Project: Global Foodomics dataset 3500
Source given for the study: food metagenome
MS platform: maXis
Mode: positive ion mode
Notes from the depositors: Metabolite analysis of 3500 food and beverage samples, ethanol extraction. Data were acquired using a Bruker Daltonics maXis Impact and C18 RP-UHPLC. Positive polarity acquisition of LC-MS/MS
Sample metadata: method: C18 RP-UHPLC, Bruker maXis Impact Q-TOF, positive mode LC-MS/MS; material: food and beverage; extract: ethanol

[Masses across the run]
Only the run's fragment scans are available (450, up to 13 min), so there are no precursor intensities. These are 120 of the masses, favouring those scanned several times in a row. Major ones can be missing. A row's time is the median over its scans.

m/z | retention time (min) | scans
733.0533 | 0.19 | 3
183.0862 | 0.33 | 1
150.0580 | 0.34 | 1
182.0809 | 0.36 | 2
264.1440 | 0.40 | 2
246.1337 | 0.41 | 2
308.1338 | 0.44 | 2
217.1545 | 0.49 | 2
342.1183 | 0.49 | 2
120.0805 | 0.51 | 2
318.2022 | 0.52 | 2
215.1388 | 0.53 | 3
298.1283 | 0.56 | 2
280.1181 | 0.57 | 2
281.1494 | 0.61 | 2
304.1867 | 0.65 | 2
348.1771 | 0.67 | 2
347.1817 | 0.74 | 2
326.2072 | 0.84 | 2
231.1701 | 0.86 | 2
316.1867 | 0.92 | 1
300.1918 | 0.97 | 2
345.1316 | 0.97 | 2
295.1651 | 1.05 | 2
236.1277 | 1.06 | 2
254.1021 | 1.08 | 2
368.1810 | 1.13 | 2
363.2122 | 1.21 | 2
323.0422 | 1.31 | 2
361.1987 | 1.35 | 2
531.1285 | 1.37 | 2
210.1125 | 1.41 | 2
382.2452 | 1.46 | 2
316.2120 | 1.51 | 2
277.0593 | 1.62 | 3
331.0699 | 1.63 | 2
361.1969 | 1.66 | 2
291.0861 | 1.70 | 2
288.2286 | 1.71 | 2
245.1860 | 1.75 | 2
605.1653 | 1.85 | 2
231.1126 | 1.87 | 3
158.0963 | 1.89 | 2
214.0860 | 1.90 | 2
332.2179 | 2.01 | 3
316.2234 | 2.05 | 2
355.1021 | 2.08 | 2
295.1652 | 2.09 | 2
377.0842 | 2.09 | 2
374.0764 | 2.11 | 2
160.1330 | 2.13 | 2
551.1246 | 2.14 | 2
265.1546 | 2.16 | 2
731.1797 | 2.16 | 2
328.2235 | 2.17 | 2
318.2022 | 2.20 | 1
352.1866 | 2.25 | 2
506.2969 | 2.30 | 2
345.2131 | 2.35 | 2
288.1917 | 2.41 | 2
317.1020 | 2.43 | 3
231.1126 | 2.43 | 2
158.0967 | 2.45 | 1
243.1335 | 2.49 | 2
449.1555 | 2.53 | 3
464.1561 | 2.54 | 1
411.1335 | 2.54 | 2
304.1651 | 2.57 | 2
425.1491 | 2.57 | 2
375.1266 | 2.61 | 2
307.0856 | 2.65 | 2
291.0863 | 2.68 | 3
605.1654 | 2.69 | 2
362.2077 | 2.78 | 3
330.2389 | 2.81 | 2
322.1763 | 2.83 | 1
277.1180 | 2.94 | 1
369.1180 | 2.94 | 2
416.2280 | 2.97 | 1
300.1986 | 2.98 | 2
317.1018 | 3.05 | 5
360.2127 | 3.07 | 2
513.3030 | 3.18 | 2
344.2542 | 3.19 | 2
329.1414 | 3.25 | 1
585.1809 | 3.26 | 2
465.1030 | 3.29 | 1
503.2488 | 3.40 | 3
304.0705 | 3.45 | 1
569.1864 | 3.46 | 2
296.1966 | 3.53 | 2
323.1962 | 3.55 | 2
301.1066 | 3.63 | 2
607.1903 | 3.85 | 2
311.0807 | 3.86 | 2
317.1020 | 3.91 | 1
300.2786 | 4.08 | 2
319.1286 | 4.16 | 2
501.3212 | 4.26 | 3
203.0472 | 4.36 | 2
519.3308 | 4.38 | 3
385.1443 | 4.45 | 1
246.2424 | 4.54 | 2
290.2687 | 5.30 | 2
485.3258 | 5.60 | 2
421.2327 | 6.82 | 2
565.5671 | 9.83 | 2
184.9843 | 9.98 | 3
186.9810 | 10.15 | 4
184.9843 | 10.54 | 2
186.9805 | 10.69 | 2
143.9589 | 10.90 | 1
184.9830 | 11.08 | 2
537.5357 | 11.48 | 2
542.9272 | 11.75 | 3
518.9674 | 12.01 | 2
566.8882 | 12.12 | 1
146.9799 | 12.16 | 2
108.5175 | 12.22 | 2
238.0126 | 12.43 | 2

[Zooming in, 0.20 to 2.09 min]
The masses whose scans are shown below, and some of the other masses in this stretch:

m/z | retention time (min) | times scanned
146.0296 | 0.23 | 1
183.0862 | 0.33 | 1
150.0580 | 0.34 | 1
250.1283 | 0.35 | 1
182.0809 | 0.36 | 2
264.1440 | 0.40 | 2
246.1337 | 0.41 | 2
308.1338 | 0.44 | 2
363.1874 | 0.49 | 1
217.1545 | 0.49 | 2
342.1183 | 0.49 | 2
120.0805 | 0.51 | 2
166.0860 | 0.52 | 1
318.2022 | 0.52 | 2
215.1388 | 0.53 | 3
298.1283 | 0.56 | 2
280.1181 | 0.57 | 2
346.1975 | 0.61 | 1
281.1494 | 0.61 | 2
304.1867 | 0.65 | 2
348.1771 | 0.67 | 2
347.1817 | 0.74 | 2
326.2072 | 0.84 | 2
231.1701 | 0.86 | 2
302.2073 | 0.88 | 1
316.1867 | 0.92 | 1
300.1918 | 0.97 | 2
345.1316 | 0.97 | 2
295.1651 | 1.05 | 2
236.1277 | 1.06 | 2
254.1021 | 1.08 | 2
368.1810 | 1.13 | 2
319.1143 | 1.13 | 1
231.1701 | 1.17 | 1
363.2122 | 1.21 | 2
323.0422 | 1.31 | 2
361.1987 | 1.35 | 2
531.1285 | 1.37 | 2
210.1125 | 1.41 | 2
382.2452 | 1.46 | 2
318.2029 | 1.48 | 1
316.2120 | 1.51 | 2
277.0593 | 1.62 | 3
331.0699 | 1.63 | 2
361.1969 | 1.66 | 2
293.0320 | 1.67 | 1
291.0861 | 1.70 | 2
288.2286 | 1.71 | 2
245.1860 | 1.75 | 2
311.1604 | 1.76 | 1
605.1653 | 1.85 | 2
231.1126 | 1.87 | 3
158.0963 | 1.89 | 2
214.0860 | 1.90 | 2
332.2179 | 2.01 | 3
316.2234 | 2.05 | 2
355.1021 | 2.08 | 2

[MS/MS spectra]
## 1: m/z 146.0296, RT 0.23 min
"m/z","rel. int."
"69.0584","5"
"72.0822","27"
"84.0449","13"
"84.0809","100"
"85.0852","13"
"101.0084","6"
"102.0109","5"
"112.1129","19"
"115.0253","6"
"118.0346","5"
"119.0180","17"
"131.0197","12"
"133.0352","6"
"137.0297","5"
Mass differences fit HCN to 119.0180.

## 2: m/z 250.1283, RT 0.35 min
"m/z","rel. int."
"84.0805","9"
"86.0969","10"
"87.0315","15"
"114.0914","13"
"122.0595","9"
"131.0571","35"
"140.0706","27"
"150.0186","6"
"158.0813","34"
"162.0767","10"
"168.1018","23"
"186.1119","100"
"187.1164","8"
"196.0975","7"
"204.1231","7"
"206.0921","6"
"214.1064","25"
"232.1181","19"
C10H20NO6+; most likely C10H19NO6 as [M+H]+. No structure assigned. Estimated probability 0.90.
Candidates for C10H19NO6 [M+H]+, with the chance of each: Conagenin, CC(O)C(C)C(O)C(=O)NC(C)(CO)C(=O)O, p=0.07; CC(C)C(NCC(=O)C(O)C(O)CO)C(=O)O, p=0.06; CC(C)C(NC(=O)CC(O)C(O)CO)C(=O)O (in silico), p=0.03; other, p=0.84
Fragment ions: m/z 232.1181 C10H18NO5+; m/z 214.1064 C10H16NO4+; m/z 204.1231 C9H18NO4+; m/z 186.1119 C9H16NO3+; m/z 168.1018 C9H14NO2+; m/z 162.0767 C6H12NO4+; m/z 158.0813 C7H12NO3+; m/z 140.0706 C7H10NO2+; m/z 122.0595 C7H8NO+; m/z 114.0914 C6H12NO+; m/z 86.0969 C5H12N+; m/z 84.0805 C5H10N+

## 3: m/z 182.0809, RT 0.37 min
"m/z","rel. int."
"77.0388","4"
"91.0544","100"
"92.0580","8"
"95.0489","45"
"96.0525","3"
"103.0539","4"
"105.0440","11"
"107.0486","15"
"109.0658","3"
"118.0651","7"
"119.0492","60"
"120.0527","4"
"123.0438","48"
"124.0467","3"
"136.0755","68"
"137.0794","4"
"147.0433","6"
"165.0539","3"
[M+H]+, C9H11NO3, NC(Cc1ccc(O)cc1)C(=O)O, Tyrosine [level 2]. Belongs to Carboxylic acids and derivatives.
Fragment ions: m/z 165.0539 C9H9O3+; m/z 147.0433 C9H7O2+; m/z 136.0755 C8H10NO+ tyrosine immonium; m/z 123.0438 C7H7O2+; m/z 119.0492 C8H7O+; m/z 118.0651 C8H8N+; m/z 107.0486 C7H7O+ hydroxybenzyl; m/z 103.0539 C8H7+; m/z 95.0489 C6H7O+ (piece *c1ccc(O)cc1); m/z 91.0544 C7H7+ benzyl/tropylium; m/z 77.0388 C6H5+ phenyl

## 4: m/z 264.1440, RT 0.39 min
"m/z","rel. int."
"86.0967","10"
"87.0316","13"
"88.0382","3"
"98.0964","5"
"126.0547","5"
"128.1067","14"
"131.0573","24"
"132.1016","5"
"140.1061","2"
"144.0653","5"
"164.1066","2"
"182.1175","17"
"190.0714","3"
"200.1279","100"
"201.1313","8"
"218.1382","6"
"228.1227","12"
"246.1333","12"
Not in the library, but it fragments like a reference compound (CC(C)(C)C(N)C(=O)OCC(=O)C(O)C(O)C(O)CO) offset by -30.0106 = -CH2O. Formula C11H21NO6, [M+H]+. The scaffold is a hypothesis.
Fragment ions: m/z 246.1333 C11H20NO5+; m/z 228.1227 C11H18NO4+; m/z 218.1382 C10H20NO4+; m/z 200.1279 C10H18NO3+; m/z 182.1175 C10H16NO2+; m/z 164.1066 C10H14NO+; m/z 140.1061 C8H14NO+; m/z 132.1016 C6H14NO2+; m/z 128.1067 C7H14NO+; m/z 126.0547 C6H8NO2+; m/z 98.0964 C6H12N+; m/z 86.0967 C5H12N+

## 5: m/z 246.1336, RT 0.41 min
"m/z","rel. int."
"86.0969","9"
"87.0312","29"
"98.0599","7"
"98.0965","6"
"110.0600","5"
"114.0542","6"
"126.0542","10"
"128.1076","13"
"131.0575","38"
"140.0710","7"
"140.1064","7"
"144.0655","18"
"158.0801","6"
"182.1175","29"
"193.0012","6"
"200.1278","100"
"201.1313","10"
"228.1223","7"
Appears at about the same time as scan 4, and together they fit one molecule, C11H21NO6, as [M+H]+ there and [M+H-H2O]+ here. The ion is then C11H20NO5+.
Candidates for C11H19NO5 [M+H]+, with the chance of each: CC(C)CC(C(=O)O)N1CC(O)CC1C(=O)O, p=0.39; CC(=O)C(CCC(=O)O)NC(C(=O)O)C(C)C (in silico), p=0.03; other, p=0.58
Fragment ions: m/z 228.1223 C11H18NO4+; m/z 200.1278 C10H18NO3+; m/z 182.1175 C10H16NO2+; m/z 158.0801 C7H12NO3+; m/z 144.0655 C6H10NO3+; m/z 140.1064 C8H14NO+; m/z 140.0710 C7H10NO2+; m/z 128.1076 C7H14NO+; m/z 126.0542 C6H8NO2+; m/z 114.0542 C5H8NO2+; m/z 110.0600 C6H8NO+; m/z 98.0965 C6H12N+; m/z 98.0599 C5H8NO+; m/z 86.0969 C5H12N+

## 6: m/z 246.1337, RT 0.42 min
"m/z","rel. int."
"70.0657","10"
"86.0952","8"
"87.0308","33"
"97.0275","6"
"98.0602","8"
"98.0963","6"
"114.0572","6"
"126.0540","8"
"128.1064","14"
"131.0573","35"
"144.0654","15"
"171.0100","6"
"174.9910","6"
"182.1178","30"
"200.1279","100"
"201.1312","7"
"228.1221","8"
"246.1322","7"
Comes out with scan 4, and together they fit one molecule, C11H21NO6, as [M+H]+ there and [M+H-H2O]+ here. So this ion is probably C11H20NO5+.
Candidates for C11H19NO5 [M+H]+, with the chance of each: CC(C)CC(C(=O)O)N1CC(O)CC1C(=O)O, p=0.11; other, p=0.89
Fragment ions: m/z 246.1322 C11H20NO5+ (precursor); m/z 228.1221 C11H18NO4+; m/z 200.1279 C10H18NO3+; m/z 182.1178 C10H16NO2+; m/z 144.0654 C6H10NO3+; m/z 128.1064 C7H14NO+; m/z 126.0540 C6H8NO2+; m/z 98.0963 C6H12N+; m/z 98.0602 C5H8NO+; m/z 97.0275 C5H5O2+; m/z 70.0657 C4H8N+

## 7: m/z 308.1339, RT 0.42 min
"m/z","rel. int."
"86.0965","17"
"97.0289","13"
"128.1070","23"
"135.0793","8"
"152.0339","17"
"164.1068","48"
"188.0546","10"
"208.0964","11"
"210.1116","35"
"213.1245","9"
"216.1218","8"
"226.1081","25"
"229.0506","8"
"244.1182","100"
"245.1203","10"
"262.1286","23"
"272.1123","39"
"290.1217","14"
C12H22NO8+; most likely C12H21NO8 as [M+H]+. No structure assigned. Estimated probability 0.97. Class: Carboxylic acids and derivatives.
Candidates for C12H21NO8 [M+H]+, with the chance of each: CC(C)CC(NC(=O)C1OC(O)C(O)C(O)C1O)C(=O)O (in silico), p=0.17; CC(C)CC(NC(=O)C(O)C(O)C(O)C(O)C=O)C(=O)O (in silico), p=0.04; other, p=0.79
Fragment ions: m/z 272.1123 C12H18NO6+; m/z 262.1286 C11H20NO6+; m/z 244.1182 C11H18NO5+; m/z 216.1218 C10H18NO4+; m/z 210.1116 C11H16NO3+; m/z 208.0964 C11H14NO3+; m/z 188.0546 C7H10NO5+; m/z 164.1068 C10H14NO+; m/z 152.0339 C7H6NO3+; m/z 135.0793 C9H11O+; m/z 128.1070 C7H14NO+; m/z 97.0289 C5H5O2+; m/z 86.0965 C5H12N+

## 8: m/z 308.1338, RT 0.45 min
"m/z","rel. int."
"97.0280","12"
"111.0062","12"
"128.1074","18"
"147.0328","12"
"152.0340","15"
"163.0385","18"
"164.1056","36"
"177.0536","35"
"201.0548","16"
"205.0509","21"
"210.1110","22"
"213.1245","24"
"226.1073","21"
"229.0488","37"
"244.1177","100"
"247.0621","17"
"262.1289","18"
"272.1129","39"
C12H22NO8+; most likely C12H21NO8 as [M+H]+. No structure assigned. Estimated probability 0.97. Class: Carboxylic acids and derivatives.
Candidates for C12H21NO8 [M+H]+, with the chance of each: CC(C)CC(NC(=O)C(O)C(O)C(O)C(O)C=O)C(=O)O (in silico), p=0.10; CC(C)CC(NC(=O)C1OC(O)C(O)C(O)C1O)C(=O)O (in silico), p=0.06; other, p=0.84
Fragment ions: m/z 272.1129 C12H18NO6+; m/z 262.1289 C11H20NO6+; m/z 244.1177 C11H18NO5+; m/z 226.1073 C11H16NO4+; m/z 177.0536 C10H9O3+; m/z 163.0385 C9H7O3+; m/z 152.0340 C7H6NO3+; m/z 128.1074 C7H14NO+; m/z 97.0280 C5H5O2+

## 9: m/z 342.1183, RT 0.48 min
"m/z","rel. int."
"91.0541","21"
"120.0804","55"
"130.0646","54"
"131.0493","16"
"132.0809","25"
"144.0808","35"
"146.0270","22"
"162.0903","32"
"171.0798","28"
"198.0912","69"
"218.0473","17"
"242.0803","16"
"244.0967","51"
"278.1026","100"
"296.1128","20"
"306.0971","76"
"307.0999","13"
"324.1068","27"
C15H20NO8+; most likely C15H19NO8 as [M+H]+. No structure assigned. Estimated probability 0.99. Class: Carboxylic acids and derivatives.
Candidates for C15H19NO8 [M+H]+, with the chance of each: O=C(O)C(Cc1ccccc1)NCC(=O)C(O)C(O)C(O)C(=O)O, p=0.13; O=C(O)C(Cc1ccccc1)NC(=O)C1OC(O)C(O)C(O)C1O (in silico), p=0.11; other, p=0.76
Fragment ions: m/z 324.1068 C15H18NO7+; m/z 306.0971 C15H16NO6+; m/z 296.1128 C14H18NO6+; m/z 278.1026 C14H16NO5+; m/z 244.0967 C14H14NO3+; m/z 242.0803 C14H12NO3+; m/z 198.0912 C13H12NO+; m/z 171.0798 C12H11O+; m/z 162.0903 C10H12NO+; m/z 144.0808 C10H10N+; m/z 132.0809 C9H10N+; m/z 131.0493 C9H7O+; m/z 130.0646 C9H8N+; m/z 120.0804 C8H10N+; m/z 91.0541 C7H7+

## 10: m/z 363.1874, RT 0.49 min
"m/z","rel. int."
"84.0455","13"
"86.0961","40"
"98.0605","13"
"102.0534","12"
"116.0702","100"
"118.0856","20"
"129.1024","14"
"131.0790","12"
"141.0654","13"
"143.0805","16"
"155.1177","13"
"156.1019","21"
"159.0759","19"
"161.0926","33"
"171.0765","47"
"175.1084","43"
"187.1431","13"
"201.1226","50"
Tentative formulas, best first: C14H27N4O7+, score 0.10. Fragments with one fitting formula: 171.0765 C7H11N2O3+, 159.0759 C6H11N2O3+, 156.1019 C8H14NO2+, 155.1177 C8H15N2O+, 141.0654 C6H9N2O2+, 129.1024 C6H13N2O+, 118.0856 C5H12NO2+, 116.0702 C5H10NO2+, 86.0961 C5H12N+. Possible markers: 86.0961 (leucine or isoleucine immonium).

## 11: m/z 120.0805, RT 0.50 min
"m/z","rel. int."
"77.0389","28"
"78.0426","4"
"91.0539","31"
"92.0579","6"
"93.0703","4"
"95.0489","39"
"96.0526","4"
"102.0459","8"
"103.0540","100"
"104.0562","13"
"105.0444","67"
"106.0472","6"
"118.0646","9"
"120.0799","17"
Composition C8H10N+; not identified further. Possibly formed in the source. Estimated probability 1.00.
Fragment ions: m/z 120.0799 C8H10N+ (precursor); m/z 103.0540 C8H7+; m/z 91.0539 C7H7+; m/z 77.0389 C6H5+

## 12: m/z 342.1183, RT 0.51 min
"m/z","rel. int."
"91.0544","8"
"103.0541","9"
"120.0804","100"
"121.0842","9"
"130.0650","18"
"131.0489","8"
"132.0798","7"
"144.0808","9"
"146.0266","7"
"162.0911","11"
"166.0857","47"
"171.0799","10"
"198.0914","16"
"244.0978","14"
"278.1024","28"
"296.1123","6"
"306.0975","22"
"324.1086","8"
C15H20NO8+; most likely C15H19NO8 as [M+H]+. No structure assigned. Estimated probability 0.98. Class: Carboxylic acids and derivatives.
Candidates for C15H19NO8 [M+H]+, with the chance of each: O=C(O)C(Cc1ccccc1)NCC(=O)C(O)C(O)C(O)C(=O)O, p=0.13; O=C(O)C(Cc1ccccc1)NC(=O)C1OC(O)C(O)C(O)C1O (in silico), p=0.11; other, p=0.76
Fragment ions: m/z 306.0975 C15H16NO6+; m/z 296.1123 C14H18NO6+; m/z 278.1024 C14H16NO5+; m/z 198.0914 C13H12NO+; m/z 171.0799 C12H11O+; m/z 166.0857 C9H12NO2+; m/z 162.0911 C10H12NO+; m/z 144.0808 C10H10N+; m/z 132.0798 C9H10N+; m/z 131.0489 C9H7O+; m/z 130.0650 C9H8N+; m/z 120.0804 C8H10N+; m/z 103.0541 C8H7+; m/z 91.0544 C7H7+

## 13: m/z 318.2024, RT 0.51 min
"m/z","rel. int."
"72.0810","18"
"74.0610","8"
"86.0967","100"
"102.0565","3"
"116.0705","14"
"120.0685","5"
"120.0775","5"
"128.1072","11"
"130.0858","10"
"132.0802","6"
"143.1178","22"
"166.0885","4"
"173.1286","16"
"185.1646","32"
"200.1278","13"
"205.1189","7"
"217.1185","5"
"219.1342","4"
C14H28N3O5+; most likely C14H27N3O5 as [M+H]+. No structure assigned. Estimated probability 0.99.
Candidates for C14H27N3O5 [M+H]+, with the chance of each: Leu-Val-Ser, CC(C)CC(N)C(=O)NC(C(=O)NC(CO)C(=O)O)C(C)C, p=0.06; Leu-Ser-Val, CC(C)CC(N)C(=O)NC(CO)C(=O)NC(C(=O)O)C(C)C, p=0.05; Ile-Ser-Val, CCC(C)C(N)C(=O)NC(CO)C(=O)NC(C(=O)O)C(C)C, p=0.04; Ile-Val-Ser, CCC(C)C(N)C(=O)NC(C(=O)NC(CO)C(=O)O)C(C)C, p=0.03; other, p=0.82
Fragment ions: m/z 217.1185 C9H17N2O4+; m/z 200.1278 C10H18NO3+; m/z 185.1646 C10H21N2O+; m/z 173.1286 C8H17N2O2+; m/z 143.1178 C7H15N2O+; m/z 132.0802 C9H10N+; m/z 130.0858 C6H12NO2+; m/z 128.1072 C7H14NO+; m/z 116.0705 C5H10NO2+; m/z 86.0967 C5H12N+; m/z 72.0810 C4H10N+

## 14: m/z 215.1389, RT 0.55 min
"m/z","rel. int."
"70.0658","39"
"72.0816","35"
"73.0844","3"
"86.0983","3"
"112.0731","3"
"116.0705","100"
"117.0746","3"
C10H18N2O3, seen as [M+H]+. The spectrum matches Valylproline, CC(C)C(N)C(=O)N1CCCC1C(=O)O (MSI level 2). Belongs to Organic acids and derivatives > Carboxylic acids and derivatives.
Fragment ions: m/z 116.0705 C5H10NO2+ (piece *N1CCCC1C(=O)O); m/z 70.0658 C4H8N+ pyrrolinium (proline/pyrrolidine immonium)

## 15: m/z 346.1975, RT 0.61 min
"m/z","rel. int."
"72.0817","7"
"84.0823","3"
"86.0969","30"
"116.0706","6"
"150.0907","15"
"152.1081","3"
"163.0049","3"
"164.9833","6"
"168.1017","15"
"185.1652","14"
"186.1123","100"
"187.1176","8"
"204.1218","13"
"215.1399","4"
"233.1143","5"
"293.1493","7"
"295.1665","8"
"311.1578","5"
C15H28N3O6+; most likely C15H27N3O6 as [M+H]+. No structure assigned. Estimated probability 0.95.
Fragment ions: m/z 293.1493 C15H21N2O4+; m/z 204.1218 C9H18NO4+; m/z 186.1123 C9H16NO3+; m/z 185.1652 C10H21N2O+; m/z 168.1017 C9H14NO2+; m/z 150.0907 C9H12NO+; m/z 116.0706 C5H10NO2+; m/z 86.0969 C5H12N+

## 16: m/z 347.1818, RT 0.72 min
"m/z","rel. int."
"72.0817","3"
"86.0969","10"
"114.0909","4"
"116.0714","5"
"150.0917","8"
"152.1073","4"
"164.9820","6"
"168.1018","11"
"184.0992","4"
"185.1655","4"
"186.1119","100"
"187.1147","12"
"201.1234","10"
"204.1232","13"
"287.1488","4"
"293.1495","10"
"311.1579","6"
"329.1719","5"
Tentative formulas, best first: C15H27N2O7+, score 0.23. Mass differences fit 3 H2O to 293.1495. Fragments with one fitting formula: 168.1018 C9H14NO2+.

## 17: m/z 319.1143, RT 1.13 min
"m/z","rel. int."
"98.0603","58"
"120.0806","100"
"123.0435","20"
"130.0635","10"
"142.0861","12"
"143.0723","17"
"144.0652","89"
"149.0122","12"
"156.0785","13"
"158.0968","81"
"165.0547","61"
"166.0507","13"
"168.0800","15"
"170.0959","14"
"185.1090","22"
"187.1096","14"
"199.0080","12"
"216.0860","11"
Tentative composition C12H19N2O8+. This scan alone may not settle the call. Estimated probability 0.80.
Fragment ions: m/z 216.0860 C9H14NO5+; m/z 165.0547 C9H9O3+; m/z 158.0968 C11H12N+; m/z 144.0652 C6H10NO3+; m/z 143.0723 C10H9N+•; m/z 142.0861 C7H12NO2+; m/z 123.0435 C7H7O2+; m/z 120.0806 C8H10N+; m/z 98.0603 C5H8NO+

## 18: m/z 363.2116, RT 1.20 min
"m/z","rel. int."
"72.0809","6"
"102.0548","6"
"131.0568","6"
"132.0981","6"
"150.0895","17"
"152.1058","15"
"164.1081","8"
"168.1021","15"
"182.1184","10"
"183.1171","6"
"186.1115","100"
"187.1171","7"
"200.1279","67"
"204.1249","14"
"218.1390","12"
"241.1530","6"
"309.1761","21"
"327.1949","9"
C16H31N2O7+; most likely C16H30N2O7 as [M+H]+. No structure assigned. Estimated probability 0.87.
Fragment ions: m/z 218.1390 C10H20NO4+; m/z 200.1279 C10H18NO3+; m/z 186.1115 C9H16NO3+; m/z 183.1171 C14H15+; m/z 168.1021 C9H14NO2+; m/z 152.1058 C9H14NO+; m/z 102.0548 C4H8NO2+; m/z 72.0809 C4H10N+

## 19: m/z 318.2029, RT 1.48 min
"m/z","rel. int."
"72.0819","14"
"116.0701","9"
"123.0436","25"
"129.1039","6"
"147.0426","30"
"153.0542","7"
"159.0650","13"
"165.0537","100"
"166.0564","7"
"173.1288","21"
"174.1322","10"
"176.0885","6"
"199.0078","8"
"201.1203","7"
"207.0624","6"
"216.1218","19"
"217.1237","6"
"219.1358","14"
Fragments with one fitting formula: 159.0650 C7H11O4+, 153.0542 C8H9O3+, 123.0436 C7H7O2+, 116.0701 C5H10NO2+.

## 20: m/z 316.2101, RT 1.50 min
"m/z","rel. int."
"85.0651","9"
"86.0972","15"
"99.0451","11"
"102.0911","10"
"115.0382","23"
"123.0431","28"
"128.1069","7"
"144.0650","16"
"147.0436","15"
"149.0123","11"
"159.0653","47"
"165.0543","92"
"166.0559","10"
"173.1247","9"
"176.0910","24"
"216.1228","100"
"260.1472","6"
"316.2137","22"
C16H30NO5+; most likely C16H29NO5 as [M+H]+. No structure assigned. Estimated probability 0.80.
Candidates for C16H29NO5 [M+H]+, with the chance of each: COC(=O)CCC(=O)OCCN1C(C)(C)CC(O)CC1(C)C, p=0.44; C=C(CC(=O)OC)OOCCN1C(C)(C)CC(O)CC1(C)C, p=0.19; other, p=0.37
Fragment ions: m/z 316.2137 C16H30NO5+ (precursor); m/z 216.1228 C10H18NO4+; m/z 176.0910 C7H14NO4+; m/z 165.0543 C9H9O3+; m/z 159.0653 C7H11O4+; m/z 147.0436 C9H7O2+; m/z 144.0650 C6H10NO3+; m/z 128.1069 C7H14NO+; m/z 123.0431 C7H7O2+; m/z 115.0382 C5H7O3+; m/z 102.0911 C5H12NO+; m/z 86.0972 C5H12N+; m/z 85.0651 C5H9O+

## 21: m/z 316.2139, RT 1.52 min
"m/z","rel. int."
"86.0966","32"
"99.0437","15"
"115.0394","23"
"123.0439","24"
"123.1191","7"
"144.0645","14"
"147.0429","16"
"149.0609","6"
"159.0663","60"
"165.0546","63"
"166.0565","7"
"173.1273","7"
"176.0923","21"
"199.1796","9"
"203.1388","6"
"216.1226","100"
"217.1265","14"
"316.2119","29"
C16H30NO5+; most likely C16H29NO5 as [M+H]+. No structure assigned. Estimated probability 0.73.
Fragment ions: m/z 316.2119 C16H30NO5+ (precursor); m/z 216.1226 C10H18NO4+; m/z 176.0923 C7H14NO4+; m/z 165.0546 C9H9O3+; m/z 147.0429 C9H7O2+; m/z 144.0645 C6H10NO3+; m/z 123.0439 C7H7O2+; m/z 115.0394 C5H7O3+; m/z 99.0437 C5H7O2+; m/z 86.0966 C5H12N+

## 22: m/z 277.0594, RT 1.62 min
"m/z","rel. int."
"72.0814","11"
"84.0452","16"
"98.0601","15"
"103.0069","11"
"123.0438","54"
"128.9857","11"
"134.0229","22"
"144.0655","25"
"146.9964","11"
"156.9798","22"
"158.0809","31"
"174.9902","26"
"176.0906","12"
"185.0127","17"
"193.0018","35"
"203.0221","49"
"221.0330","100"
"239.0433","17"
Reads as metal adduct ion. Estimated probability 0.82.

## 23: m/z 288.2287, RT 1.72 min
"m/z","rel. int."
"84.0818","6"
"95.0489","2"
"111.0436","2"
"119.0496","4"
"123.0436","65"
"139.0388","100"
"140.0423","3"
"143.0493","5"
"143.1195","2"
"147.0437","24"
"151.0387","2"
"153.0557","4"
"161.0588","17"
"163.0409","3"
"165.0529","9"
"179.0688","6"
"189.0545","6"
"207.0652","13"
Unknown.

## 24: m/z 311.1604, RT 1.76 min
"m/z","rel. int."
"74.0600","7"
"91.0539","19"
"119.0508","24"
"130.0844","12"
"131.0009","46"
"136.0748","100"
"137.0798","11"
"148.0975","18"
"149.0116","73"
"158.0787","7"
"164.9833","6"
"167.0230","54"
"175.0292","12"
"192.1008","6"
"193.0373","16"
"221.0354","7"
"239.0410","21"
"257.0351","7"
C15H23N2O5+; most likely C15H22N2O5 as [M+H]+. No structure assigned.

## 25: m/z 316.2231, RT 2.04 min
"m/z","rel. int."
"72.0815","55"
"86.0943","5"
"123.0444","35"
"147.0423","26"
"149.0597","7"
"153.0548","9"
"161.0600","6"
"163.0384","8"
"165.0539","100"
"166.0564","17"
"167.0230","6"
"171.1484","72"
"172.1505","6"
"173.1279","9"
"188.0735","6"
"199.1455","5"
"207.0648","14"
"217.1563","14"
Tentative composition C15H30N3O4+. This spectrum alone may not be enough to confirm it. Estimated probability 0.64.
Fragment ions: m/z 217.1563 C13H19N3+•; m/z 173.1279 C8H17N2O2+; m/z 171.1484 C9H19N2O+; m/z 165.0539 C9H9O3+; m/z 163.0384 C9H7O3+; m/z 161.0600 C10H9O2+; m/z 153.0548 C8H9O3+; m/z 149.0597 C9H9O2+; m/z 123.0444 C7H7O2+; m/z 72.0815 C4H10N+

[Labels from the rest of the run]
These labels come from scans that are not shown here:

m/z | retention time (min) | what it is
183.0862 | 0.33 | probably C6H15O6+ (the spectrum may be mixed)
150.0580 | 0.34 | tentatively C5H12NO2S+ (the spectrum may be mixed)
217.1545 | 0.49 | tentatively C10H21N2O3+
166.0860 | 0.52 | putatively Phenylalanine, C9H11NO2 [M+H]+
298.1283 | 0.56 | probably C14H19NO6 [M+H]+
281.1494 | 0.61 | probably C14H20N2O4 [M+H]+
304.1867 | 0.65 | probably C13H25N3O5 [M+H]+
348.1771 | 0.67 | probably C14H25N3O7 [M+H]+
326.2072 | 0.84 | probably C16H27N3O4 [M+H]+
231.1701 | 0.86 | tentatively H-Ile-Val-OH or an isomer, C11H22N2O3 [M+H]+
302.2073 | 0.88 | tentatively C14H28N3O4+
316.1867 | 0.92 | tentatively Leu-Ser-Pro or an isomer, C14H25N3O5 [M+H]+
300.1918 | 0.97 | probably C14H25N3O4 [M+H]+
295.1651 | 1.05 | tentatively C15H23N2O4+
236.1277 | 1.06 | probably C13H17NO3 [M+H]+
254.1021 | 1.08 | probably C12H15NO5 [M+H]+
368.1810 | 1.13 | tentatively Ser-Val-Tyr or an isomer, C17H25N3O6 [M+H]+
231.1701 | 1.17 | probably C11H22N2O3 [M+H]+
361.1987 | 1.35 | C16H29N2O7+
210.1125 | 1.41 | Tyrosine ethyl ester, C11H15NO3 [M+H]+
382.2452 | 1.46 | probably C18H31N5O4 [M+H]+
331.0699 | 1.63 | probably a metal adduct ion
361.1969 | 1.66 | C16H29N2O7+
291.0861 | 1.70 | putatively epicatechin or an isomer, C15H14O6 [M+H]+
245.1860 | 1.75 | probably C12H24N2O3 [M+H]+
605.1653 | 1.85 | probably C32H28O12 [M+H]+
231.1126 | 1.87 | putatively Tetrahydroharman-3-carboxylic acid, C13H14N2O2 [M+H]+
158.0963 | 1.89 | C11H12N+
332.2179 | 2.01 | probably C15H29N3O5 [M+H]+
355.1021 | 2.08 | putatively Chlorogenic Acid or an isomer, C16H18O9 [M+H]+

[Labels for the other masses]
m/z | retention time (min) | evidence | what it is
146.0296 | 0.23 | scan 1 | not assigned
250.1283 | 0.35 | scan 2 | probably C10H19NO6 [M+H]+
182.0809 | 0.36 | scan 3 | putatively Tyrosine, C9H11NO3 [M+H]+
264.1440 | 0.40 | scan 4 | probably C11H21NO6 [M+H]+
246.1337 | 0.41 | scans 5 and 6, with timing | probably [M+H-H2O]+ of the molecule that gives 264.1440 (C11H21NO6)
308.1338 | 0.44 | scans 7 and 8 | probably C12H21NO8 [M+H]+
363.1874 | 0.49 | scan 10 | not assigned
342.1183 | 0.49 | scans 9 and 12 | probably C15H19NO8 [M+H]+
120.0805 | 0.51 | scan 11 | C8H10N+
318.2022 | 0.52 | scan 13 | probably C14H27N3O5 [M+H]+
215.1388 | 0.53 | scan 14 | putatively Valylproline, C10H18N2O3 [M+H]+
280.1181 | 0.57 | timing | probably [M+H-H2O]+ of the molecule that gives 298.1283 (C14H19NO6)
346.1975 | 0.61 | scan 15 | probably C15H27N3O6 [M+H]+
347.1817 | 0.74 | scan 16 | not assigned
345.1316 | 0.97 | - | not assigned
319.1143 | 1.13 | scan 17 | tentatively C12H19N2O8+
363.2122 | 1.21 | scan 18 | probably C16H30N2O7 [M+H]+
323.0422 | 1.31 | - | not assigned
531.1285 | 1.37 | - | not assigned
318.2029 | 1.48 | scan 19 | not assigned
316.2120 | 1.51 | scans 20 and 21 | probably C16H29NO5 [M+H]+
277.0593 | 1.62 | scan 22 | probably a metal adduct ion
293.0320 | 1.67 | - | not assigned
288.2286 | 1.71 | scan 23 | not assigned
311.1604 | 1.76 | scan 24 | probably C15H22N2O5 [M+H]+
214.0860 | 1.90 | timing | probably [M+H-NH3]+ of the molecule that gives 231.1126 (putatively Tetrahydroharman-3-carboxylic acid)
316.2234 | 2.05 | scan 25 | tentatively C15H30N3O4+

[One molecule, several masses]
- At 0.40 min, 2 masses probably come from one molecule, C11H21NO6: 264.1440 [M+H]+ and 246.1337 [M+H-H2O]+.
- At 0.56 min, 2 masses probably come from one molecule, C14H19NO6: 298.1283 [M+H]+ and 280.1181 [M+H-H2O]+.
- At 1.87 min, 2 masses probably come from one molecule, putatively Tetrahydroharman-3-carboxylic acid (C13H14N2O2): 231.1126 [M+H]+ and 214.0860 [M+H-NH3]+.